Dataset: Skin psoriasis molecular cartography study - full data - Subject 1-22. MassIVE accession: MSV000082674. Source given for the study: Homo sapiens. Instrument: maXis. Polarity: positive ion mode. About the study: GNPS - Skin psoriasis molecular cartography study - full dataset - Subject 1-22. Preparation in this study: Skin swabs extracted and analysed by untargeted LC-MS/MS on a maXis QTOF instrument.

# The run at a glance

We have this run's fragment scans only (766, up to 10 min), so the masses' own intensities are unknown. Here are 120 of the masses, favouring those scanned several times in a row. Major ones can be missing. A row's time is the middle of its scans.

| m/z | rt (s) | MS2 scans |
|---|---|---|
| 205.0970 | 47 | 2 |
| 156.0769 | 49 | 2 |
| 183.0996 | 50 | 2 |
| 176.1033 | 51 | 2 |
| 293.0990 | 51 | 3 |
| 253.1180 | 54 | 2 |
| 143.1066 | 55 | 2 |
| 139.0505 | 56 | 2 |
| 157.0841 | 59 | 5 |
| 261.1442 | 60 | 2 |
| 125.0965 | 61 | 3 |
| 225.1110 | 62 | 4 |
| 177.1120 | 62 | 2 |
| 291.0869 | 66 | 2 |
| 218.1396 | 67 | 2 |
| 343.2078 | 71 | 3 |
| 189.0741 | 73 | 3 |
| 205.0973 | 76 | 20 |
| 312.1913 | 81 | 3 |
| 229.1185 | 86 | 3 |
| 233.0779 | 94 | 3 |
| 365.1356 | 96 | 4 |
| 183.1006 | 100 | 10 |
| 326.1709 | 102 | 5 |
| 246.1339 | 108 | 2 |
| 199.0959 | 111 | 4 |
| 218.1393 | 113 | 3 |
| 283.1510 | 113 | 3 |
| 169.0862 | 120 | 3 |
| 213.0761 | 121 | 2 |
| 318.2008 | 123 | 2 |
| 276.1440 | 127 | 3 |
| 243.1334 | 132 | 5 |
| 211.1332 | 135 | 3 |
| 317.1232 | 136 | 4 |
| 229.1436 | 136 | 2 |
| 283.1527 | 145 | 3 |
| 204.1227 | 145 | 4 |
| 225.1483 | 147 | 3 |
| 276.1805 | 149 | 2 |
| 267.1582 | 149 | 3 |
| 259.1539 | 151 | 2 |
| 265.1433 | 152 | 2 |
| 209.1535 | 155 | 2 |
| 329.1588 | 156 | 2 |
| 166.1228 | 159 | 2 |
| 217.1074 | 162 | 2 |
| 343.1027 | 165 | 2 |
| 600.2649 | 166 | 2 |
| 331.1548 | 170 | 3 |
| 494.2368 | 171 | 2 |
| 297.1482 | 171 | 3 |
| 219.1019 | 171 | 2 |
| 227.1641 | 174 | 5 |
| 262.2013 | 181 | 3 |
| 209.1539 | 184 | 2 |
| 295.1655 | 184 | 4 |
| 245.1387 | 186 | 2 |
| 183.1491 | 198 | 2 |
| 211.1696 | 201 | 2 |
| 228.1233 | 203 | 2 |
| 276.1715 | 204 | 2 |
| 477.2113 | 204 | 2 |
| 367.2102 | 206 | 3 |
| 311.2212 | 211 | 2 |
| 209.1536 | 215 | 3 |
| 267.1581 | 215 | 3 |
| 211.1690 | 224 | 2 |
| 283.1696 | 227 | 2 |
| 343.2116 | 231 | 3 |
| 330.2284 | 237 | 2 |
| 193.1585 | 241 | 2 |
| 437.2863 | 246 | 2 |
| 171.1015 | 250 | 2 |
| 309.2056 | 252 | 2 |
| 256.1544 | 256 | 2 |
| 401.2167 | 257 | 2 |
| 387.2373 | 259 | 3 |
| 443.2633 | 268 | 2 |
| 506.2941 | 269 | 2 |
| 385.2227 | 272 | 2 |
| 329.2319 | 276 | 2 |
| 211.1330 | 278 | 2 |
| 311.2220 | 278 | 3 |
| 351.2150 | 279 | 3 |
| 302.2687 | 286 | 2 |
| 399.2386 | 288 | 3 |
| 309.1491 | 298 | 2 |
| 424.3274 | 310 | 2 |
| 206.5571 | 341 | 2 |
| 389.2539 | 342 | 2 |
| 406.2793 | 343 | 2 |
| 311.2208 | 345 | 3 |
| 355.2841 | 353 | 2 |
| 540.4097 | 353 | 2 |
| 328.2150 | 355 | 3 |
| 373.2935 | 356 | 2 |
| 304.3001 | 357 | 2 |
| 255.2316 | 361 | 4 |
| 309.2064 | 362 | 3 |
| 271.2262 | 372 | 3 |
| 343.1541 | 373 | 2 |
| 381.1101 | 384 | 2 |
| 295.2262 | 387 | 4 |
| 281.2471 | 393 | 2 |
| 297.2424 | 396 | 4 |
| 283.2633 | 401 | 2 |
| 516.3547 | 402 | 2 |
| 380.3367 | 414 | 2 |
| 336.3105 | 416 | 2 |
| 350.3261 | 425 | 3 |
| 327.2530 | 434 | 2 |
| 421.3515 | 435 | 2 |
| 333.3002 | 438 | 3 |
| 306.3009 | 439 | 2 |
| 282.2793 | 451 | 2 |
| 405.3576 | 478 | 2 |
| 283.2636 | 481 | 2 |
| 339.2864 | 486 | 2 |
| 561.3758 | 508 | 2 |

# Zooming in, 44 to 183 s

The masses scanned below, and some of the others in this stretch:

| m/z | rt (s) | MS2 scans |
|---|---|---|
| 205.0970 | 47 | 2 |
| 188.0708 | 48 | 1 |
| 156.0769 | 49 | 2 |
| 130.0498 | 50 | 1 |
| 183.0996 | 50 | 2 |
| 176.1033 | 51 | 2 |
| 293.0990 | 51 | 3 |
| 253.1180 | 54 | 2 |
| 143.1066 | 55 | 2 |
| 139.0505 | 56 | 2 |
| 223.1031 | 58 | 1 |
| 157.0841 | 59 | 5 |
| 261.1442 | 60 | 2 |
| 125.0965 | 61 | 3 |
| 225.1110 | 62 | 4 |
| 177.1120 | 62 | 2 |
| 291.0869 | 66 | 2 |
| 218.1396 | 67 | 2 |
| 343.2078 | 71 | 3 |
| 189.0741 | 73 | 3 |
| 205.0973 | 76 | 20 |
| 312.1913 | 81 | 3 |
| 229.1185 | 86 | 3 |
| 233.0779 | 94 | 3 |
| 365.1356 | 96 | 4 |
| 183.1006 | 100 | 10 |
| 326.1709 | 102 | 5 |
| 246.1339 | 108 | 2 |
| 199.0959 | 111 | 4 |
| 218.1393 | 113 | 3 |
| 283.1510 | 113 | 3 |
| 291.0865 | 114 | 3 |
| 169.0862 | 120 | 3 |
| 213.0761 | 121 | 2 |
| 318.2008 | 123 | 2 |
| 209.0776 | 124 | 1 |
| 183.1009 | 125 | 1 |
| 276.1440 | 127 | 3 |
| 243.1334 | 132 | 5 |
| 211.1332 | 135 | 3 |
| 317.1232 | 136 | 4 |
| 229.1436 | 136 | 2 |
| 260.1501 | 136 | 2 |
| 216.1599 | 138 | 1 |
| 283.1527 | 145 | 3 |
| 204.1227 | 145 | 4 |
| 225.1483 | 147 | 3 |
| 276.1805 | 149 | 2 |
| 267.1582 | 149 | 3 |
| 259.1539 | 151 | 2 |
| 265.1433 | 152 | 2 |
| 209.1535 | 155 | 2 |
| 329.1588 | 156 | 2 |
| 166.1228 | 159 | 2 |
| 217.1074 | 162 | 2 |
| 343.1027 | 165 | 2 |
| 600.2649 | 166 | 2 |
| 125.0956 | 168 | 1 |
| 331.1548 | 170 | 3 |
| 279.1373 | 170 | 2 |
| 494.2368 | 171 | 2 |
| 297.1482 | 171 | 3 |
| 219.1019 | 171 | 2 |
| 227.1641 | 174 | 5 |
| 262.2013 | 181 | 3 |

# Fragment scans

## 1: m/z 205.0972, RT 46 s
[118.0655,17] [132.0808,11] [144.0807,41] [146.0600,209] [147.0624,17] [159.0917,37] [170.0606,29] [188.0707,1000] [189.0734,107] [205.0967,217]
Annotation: C11H12N2O2, seen as [M+H]+. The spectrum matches Tryptophan, NC(Cc1c[nH]c2ccccc12)C(=O)O (MSI level 2). Alternative with the same formula: O=C(O)CNCc1c[nH]c2ccccc12.
Annotated peaks:
  118.0655: C8H8N+
  132.0808: C9H10N+
  144.0807: C10H10N+
  146.0600: C9H8NO+
  159.0917: C10H11N2+
  170.0606: C11H8NO+
  188.0707: C11H10NO2+
  205.0967: C11H13N2O2+ (precursor)

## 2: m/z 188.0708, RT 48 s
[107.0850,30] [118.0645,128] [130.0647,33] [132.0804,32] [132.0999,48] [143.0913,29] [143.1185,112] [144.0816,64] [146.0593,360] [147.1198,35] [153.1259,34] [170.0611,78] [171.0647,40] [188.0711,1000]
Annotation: Appears at about the same time as scan 1, and the two masses fit one molecule, C11H12N2O2, as [M+H]+ there and [M+H-NH3]+ here. The ion is then C11H10NO2+.
Annotated peaks:
  118.0645: C8H8N+
  130.0647: C9H8N+
  132.0804: C9H10N+
  144.0816: C10H10N+
  146.0593: C9H8NO+
  170.0611: C11H8NO+
  188.0711: C11H10NO2+ (precursor)

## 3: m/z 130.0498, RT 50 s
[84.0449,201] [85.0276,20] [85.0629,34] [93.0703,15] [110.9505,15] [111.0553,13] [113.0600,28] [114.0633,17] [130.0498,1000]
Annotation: Ion formula C5H8NO3+; adduct and structure open. (p = 1.00).
Annotated peaks:
  84.0449: C4H6NO+
  85.0276: C4H5O2+
  130.0498: C5H8NO3+ (precursor)

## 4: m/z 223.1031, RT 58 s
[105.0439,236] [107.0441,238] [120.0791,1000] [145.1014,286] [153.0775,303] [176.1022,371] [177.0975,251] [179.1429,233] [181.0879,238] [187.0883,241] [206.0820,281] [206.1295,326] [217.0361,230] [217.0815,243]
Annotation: Precursor loses CH2O2 to 177.0975. Small ions: 145.1014 C11H13+. Formula: undetermined. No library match.

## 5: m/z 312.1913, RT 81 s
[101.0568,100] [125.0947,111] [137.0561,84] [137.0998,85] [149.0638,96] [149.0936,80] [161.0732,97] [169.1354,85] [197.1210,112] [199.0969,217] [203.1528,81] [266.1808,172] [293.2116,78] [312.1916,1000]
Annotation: Formula: undetermined. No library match.

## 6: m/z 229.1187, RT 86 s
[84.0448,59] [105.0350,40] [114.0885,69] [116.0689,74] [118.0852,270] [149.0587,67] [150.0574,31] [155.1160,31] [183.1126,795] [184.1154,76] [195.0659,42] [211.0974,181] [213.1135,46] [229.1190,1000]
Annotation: Likely formula C10H16N2O4 ([M+H]+, ion C10H17N2O4+). (p = 0.94).
Structure candidates for C10H16N2O4 [M+H]+, most likely first:
  Pyroglutamylvaline, CC(C)C(NC(=O)C1CCC(=O)N1)C(=O)O (0.22)
  something else (0.78)
Annotated peaks:
  84.0448: C4H6NO+
  183.1126: C9H15N2O2+
  229.1190: C10H17N2O4+ (precursor)

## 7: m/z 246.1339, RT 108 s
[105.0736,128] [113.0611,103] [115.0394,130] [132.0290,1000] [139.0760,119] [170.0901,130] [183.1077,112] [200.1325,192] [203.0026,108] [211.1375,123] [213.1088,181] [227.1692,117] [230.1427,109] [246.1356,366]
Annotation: Best ion formula, uncertain: C11H20NO5+.

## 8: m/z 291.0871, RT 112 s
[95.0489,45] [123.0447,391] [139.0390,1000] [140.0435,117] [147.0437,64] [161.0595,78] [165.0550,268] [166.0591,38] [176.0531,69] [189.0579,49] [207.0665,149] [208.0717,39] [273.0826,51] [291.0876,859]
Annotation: [M+H]+ of C15H14O6, probably epicatechin, Oc1cc(O)c2c(c1)OC(c1ccc(O)c(O)c1)C(O)C2. (p = 0.80). Likely class: Flavonoids.
Structure candidates for C15H14O6 [M+H]+, most likely first:
  epicatechin, Oc1cc(O)c2c(c1)OC(c1ccc(O)c(O)c1)C(O)C2 (0.80)
  something else (0.20)
Annotated peaks:
  95.0489: C6H7O+
  123.0447: C7H7O2+
  139.0390: C7H7O3+
  147.0437: C9H7O2+
  161.0595: C10H9O2+
  165.0550: C9H9O3+
  207.0665: C11H11O4+
  291.0876: C15H15O6+ (precursor)

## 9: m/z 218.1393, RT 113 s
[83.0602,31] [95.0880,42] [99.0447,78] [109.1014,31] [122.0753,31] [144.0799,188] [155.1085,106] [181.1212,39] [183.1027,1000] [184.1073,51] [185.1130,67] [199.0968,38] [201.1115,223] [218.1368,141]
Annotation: Likely formula C10H16O4 ([M+NH4]+, ion C10H20NO4+). A better scan would help confirm this. (p = 0.88).
Structure candidates for C10H16O4 [M+NH4]+, most likely first:
  6,9-dioxo-decanoic acid, CC(=O)CCC(=O)CCCCC(=O)O (0.19)
  something else (0.81)
Annotated peaks:
  99.0447: C5H7O2+
  183.1027: C10H15O3+
  201.1115: C10H17O4+
  218.1368: C10H20NO4+ (precursor)

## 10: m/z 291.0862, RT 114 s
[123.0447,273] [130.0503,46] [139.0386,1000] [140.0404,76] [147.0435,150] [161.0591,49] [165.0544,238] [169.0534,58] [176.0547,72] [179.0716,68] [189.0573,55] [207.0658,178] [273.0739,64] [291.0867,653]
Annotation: [M+H]+ of C15H14O6. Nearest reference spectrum epicatechin, Oc1cc(O)c2c(c1)OC(c1ccc(O)c(O)c1)C(O)C2; the fit is partial, so an isomer is as likely. The spectrum does not separate it from 3`,4,4`,5,7-Pentahydroxyflavan (Oc1cc(O)c2c(c1)OC(c1ccc(O)c(O)c1)CC2O).
Annotated peaks:
  123.0447: C7H7O2+
  139.0386: C7H7O3+
  147.0435: C9H7O2+
  161.0591: C10H9O2+
  165.0544: C9H9O3+
  207.0658: C11H11O4+
  291.0867: C15H15O6+ (precursor)

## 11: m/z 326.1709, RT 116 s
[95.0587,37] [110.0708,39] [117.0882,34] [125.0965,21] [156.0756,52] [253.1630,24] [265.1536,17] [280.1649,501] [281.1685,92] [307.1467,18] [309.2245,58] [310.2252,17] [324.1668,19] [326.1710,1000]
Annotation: Best ion formula, uncertain: C15H24N3O5+. (p = 0.58).
Annotated peaks:
  110.0708: C5H8N3+
  125.0965: C8H13O+
  280.1649: C14H22N3O3+
  326.1710: C15H24N3O5+ (precursor)

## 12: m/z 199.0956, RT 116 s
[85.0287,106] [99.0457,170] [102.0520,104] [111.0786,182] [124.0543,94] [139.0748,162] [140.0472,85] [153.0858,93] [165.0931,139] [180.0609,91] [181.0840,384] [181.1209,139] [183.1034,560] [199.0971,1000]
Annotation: Best ion formula, uncertain: C10H15O4+. A better scan would help confirm this.

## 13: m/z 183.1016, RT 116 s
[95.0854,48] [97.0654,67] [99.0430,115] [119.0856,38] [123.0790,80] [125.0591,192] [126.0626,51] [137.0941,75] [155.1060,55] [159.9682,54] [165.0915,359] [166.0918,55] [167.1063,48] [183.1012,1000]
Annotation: Likely formula C10H14O3 ([M+H]+, ion C10H15O3+). A better scan would help confirm this. (p = 0.89).
Annotated peaks:
  95.0854: C7H11+
  97.0654: C6H9O+
  119.0856: C9H11+
  125.0591: C7H9O2+
  155.1060: C9H15O2+
  165.0915: C10H13O2+
  183.1012: C10H15O3+ (precursor)

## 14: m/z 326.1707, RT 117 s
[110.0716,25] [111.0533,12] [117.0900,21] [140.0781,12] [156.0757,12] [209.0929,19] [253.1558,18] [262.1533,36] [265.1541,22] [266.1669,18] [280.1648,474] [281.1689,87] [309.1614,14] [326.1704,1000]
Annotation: Likely formula C15H23N3O5 ([M+H]+, ion C15H24N3O5+). (p = 0.78).
Structure candidates for C15H23N3O5 [M+H]+, most likely first:
  O=C(O)CCCCCCCC(=O)NC(Cc1cnc[nH]1)C(=O)O (in silico) (0.20)
  something else (0.80)
Annotated peaks:
  110.0716: C5H8N3+
  265.1541: C14H21N2O3+
  280.1648: C14H22N3O3+
  326.1704: C15H24N3O5+ (precursor)

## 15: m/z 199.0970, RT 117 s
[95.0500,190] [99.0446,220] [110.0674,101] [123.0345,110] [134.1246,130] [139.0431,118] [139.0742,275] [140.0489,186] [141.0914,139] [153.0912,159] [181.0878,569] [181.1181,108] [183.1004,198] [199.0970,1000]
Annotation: Best ion formula, uncertain: C10H15O4+.

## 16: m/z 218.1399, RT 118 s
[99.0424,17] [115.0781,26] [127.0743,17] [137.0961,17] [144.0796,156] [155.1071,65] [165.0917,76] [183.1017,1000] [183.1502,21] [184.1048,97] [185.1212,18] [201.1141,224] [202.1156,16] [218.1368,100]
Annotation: Precursor loses NH3 to 201.1141. Small ions: 155.1071 C9H15O2+. Formula: undetermined. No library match.

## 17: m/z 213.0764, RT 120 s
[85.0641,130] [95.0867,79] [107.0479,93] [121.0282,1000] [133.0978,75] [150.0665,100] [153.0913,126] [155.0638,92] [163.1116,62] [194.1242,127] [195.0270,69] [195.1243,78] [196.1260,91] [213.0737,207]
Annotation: Best ion formula, uncertain: C10H13O5+. (p = 0.61).
Annotated peaks:
  85.0641: C5H9O+
  121.0282: C7H5O2+
  213.0737: C10H13O5+ (precursor)

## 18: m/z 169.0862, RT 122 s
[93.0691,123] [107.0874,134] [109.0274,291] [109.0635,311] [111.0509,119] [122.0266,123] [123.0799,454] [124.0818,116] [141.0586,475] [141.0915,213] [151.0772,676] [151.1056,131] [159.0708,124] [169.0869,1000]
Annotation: Best ion formula, uncertain: C9H13O3+.

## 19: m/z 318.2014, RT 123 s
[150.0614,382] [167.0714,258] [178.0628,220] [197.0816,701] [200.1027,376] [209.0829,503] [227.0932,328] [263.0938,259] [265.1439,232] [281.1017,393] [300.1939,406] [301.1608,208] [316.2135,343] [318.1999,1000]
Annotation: Formula: undetermined. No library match.

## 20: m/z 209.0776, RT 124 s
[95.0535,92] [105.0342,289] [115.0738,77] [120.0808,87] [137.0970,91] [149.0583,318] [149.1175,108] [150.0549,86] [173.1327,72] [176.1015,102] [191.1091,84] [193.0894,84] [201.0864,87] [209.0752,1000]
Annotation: Small ions: 137.0970 C9H13O+. Formula: undetermined. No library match.

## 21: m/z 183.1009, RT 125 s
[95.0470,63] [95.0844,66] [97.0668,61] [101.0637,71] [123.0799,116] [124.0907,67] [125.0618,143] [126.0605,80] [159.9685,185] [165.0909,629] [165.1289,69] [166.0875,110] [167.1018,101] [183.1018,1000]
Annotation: Best ion formula, uncertain: C10H15O3+.

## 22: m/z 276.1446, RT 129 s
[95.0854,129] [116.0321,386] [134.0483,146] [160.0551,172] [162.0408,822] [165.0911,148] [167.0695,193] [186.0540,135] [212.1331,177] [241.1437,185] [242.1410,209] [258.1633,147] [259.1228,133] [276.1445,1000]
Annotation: Small ions: 95.0854 C7H11+. Formula: undetermined. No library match.

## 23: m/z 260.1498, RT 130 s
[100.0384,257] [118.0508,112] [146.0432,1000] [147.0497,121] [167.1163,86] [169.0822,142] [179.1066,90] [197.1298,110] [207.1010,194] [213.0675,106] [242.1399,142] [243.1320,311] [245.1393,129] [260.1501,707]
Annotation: Precursor loses H2O to 242.1399. Formula: undetermined. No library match.

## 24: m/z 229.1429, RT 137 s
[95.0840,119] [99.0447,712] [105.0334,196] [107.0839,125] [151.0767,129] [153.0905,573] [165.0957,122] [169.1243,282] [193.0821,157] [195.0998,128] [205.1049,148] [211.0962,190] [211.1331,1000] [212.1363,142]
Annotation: Ion formula C12H21O4+; adduct and structure open. (p = 0.92).
Annotated peaks:
  99.0447: C5H7O2+
  105.0334: C7H5O+
  153.0905: C9H13O2+
  211.1331: C12H19O3+

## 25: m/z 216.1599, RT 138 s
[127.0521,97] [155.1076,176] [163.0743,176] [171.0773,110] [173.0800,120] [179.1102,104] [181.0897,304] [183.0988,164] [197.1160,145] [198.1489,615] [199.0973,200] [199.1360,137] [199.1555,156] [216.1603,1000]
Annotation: Ion formula C11H22NO3+; adduct and structure open.

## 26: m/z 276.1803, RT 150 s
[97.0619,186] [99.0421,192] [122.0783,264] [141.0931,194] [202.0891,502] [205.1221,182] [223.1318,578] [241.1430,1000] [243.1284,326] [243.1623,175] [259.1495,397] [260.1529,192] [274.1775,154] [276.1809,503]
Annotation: Ion formula C13H26NO5+; adduct and structure open. Much of the strong signal is not assigned to this ion.

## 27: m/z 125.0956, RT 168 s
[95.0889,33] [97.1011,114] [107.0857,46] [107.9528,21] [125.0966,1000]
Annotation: Ion formula C8H13O+; adduct and structure open. (p = 0.96).
Annotated peaks:
  97.1011: C7H13+
  107.0857: C8H11+
  125.0966: C8H13O+ (precursor)

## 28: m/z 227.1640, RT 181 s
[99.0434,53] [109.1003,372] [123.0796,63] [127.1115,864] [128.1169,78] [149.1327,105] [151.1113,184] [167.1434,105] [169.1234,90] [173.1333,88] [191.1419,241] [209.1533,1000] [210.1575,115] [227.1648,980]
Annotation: Likely formula C13H22O3 ([M+H]+, ion C13H23O3+). (p = 0.88).
Structure candidates for C13H22O3 [M+H]+, most likely first:
  6,6-dimethyl-2,5,10-undecanetrione, CC(=O)CCCC(C)(C)C(=O)CCC(C)=O (0.19)
  something else (0.81)
Annotated peaks:
  99.0434: C5H7O2+
  127.1115: C8H15O+
  149.1327: C11H17+
  151.1113: C10H15O+
  167.1434: C11H19O+
  169.1234: C10H17O2+
  173.1333: C13H17+
  209.1533: C13H21O2+
  227.1648: C13H23O3+ (precursor)

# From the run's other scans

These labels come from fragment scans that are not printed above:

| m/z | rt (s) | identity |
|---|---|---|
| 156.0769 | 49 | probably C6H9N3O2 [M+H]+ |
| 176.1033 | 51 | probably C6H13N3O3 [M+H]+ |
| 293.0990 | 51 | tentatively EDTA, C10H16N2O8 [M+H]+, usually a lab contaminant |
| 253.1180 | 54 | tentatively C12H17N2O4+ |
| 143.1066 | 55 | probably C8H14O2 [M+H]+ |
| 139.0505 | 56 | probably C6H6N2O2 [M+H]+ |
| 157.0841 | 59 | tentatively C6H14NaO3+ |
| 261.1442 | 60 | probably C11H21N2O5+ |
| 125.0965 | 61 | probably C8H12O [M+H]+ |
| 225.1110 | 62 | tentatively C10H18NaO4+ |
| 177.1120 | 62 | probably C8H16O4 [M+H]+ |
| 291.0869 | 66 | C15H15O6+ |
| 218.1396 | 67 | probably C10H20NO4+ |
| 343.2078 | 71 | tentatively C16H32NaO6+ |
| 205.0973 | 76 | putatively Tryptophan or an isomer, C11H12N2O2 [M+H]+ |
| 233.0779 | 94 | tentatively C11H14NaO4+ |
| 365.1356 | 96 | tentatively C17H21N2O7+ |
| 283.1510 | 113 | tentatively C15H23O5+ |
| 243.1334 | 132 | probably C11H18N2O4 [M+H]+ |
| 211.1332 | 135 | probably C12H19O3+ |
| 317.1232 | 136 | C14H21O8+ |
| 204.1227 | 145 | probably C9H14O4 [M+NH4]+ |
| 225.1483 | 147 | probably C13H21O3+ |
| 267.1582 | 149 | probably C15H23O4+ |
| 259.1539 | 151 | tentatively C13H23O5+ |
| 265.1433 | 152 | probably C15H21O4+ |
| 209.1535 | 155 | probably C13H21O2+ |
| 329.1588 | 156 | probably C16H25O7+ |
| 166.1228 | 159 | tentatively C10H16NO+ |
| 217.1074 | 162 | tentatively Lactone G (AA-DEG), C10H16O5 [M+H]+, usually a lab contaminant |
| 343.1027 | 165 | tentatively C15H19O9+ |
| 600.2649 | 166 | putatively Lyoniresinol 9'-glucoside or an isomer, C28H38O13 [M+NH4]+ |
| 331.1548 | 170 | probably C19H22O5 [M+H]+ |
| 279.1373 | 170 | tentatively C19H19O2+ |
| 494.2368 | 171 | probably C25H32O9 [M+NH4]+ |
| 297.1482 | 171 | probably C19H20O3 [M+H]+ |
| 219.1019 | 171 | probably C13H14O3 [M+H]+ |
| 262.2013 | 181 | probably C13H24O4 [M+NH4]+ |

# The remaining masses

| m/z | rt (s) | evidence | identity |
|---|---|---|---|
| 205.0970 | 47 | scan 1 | putatively Tryptophan or an isomer, C11H12N2O2 [M+H]+ |
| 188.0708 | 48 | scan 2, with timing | probably [M+H-NH3]+ of the molecule that gives 205.0970 (putatively Tryptophan or an isomer) |
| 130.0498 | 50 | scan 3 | C5H8NO3+ |
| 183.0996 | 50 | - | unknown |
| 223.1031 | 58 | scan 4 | unknown |
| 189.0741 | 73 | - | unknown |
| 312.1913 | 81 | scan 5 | unknown |
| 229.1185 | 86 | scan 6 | probably C10H16N2O4 [M+H]+ |
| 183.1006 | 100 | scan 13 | probably C10H14O3 [M+H]+ |
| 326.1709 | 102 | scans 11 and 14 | probably C15H23N3O5 [M+H]+ |
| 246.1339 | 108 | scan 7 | tentatively C11H20NO5+ |
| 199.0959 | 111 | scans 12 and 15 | tentatively C10H15O4+ |
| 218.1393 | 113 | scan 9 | probably C10H16O4 [M+NH4]+ |
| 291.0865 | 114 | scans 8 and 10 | likely epicatechin, C15H14O6 [M+H]+ |
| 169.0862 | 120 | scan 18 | tentatively C9H13O3+ |
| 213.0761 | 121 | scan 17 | tentatively C10H13O5+ |
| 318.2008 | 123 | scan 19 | unknown |
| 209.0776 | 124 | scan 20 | unknown |
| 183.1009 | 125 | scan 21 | tentatively C10H15O3+ |
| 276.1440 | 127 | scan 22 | unknown |
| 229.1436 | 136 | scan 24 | C12H21O4+ |
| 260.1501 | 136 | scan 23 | unknown |
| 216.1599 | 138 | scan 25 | probably C11H22NO3+ |
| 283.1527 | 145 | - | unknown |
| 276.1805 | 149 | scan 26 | probably C13H26NO5+ (the spectrum may be mixed) |
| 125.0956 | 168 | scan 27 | C8H13O+ |
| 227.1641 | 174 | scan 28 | probably C13H22O3 [M+H]+ |

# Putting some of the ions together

- At 47 s, 2 masses probably come from one molecule, putatively Tryptophan or an isomer (C11H12N2O2): 205.0970 [M+H]+ and 188.0708 [M+H-NH3]+.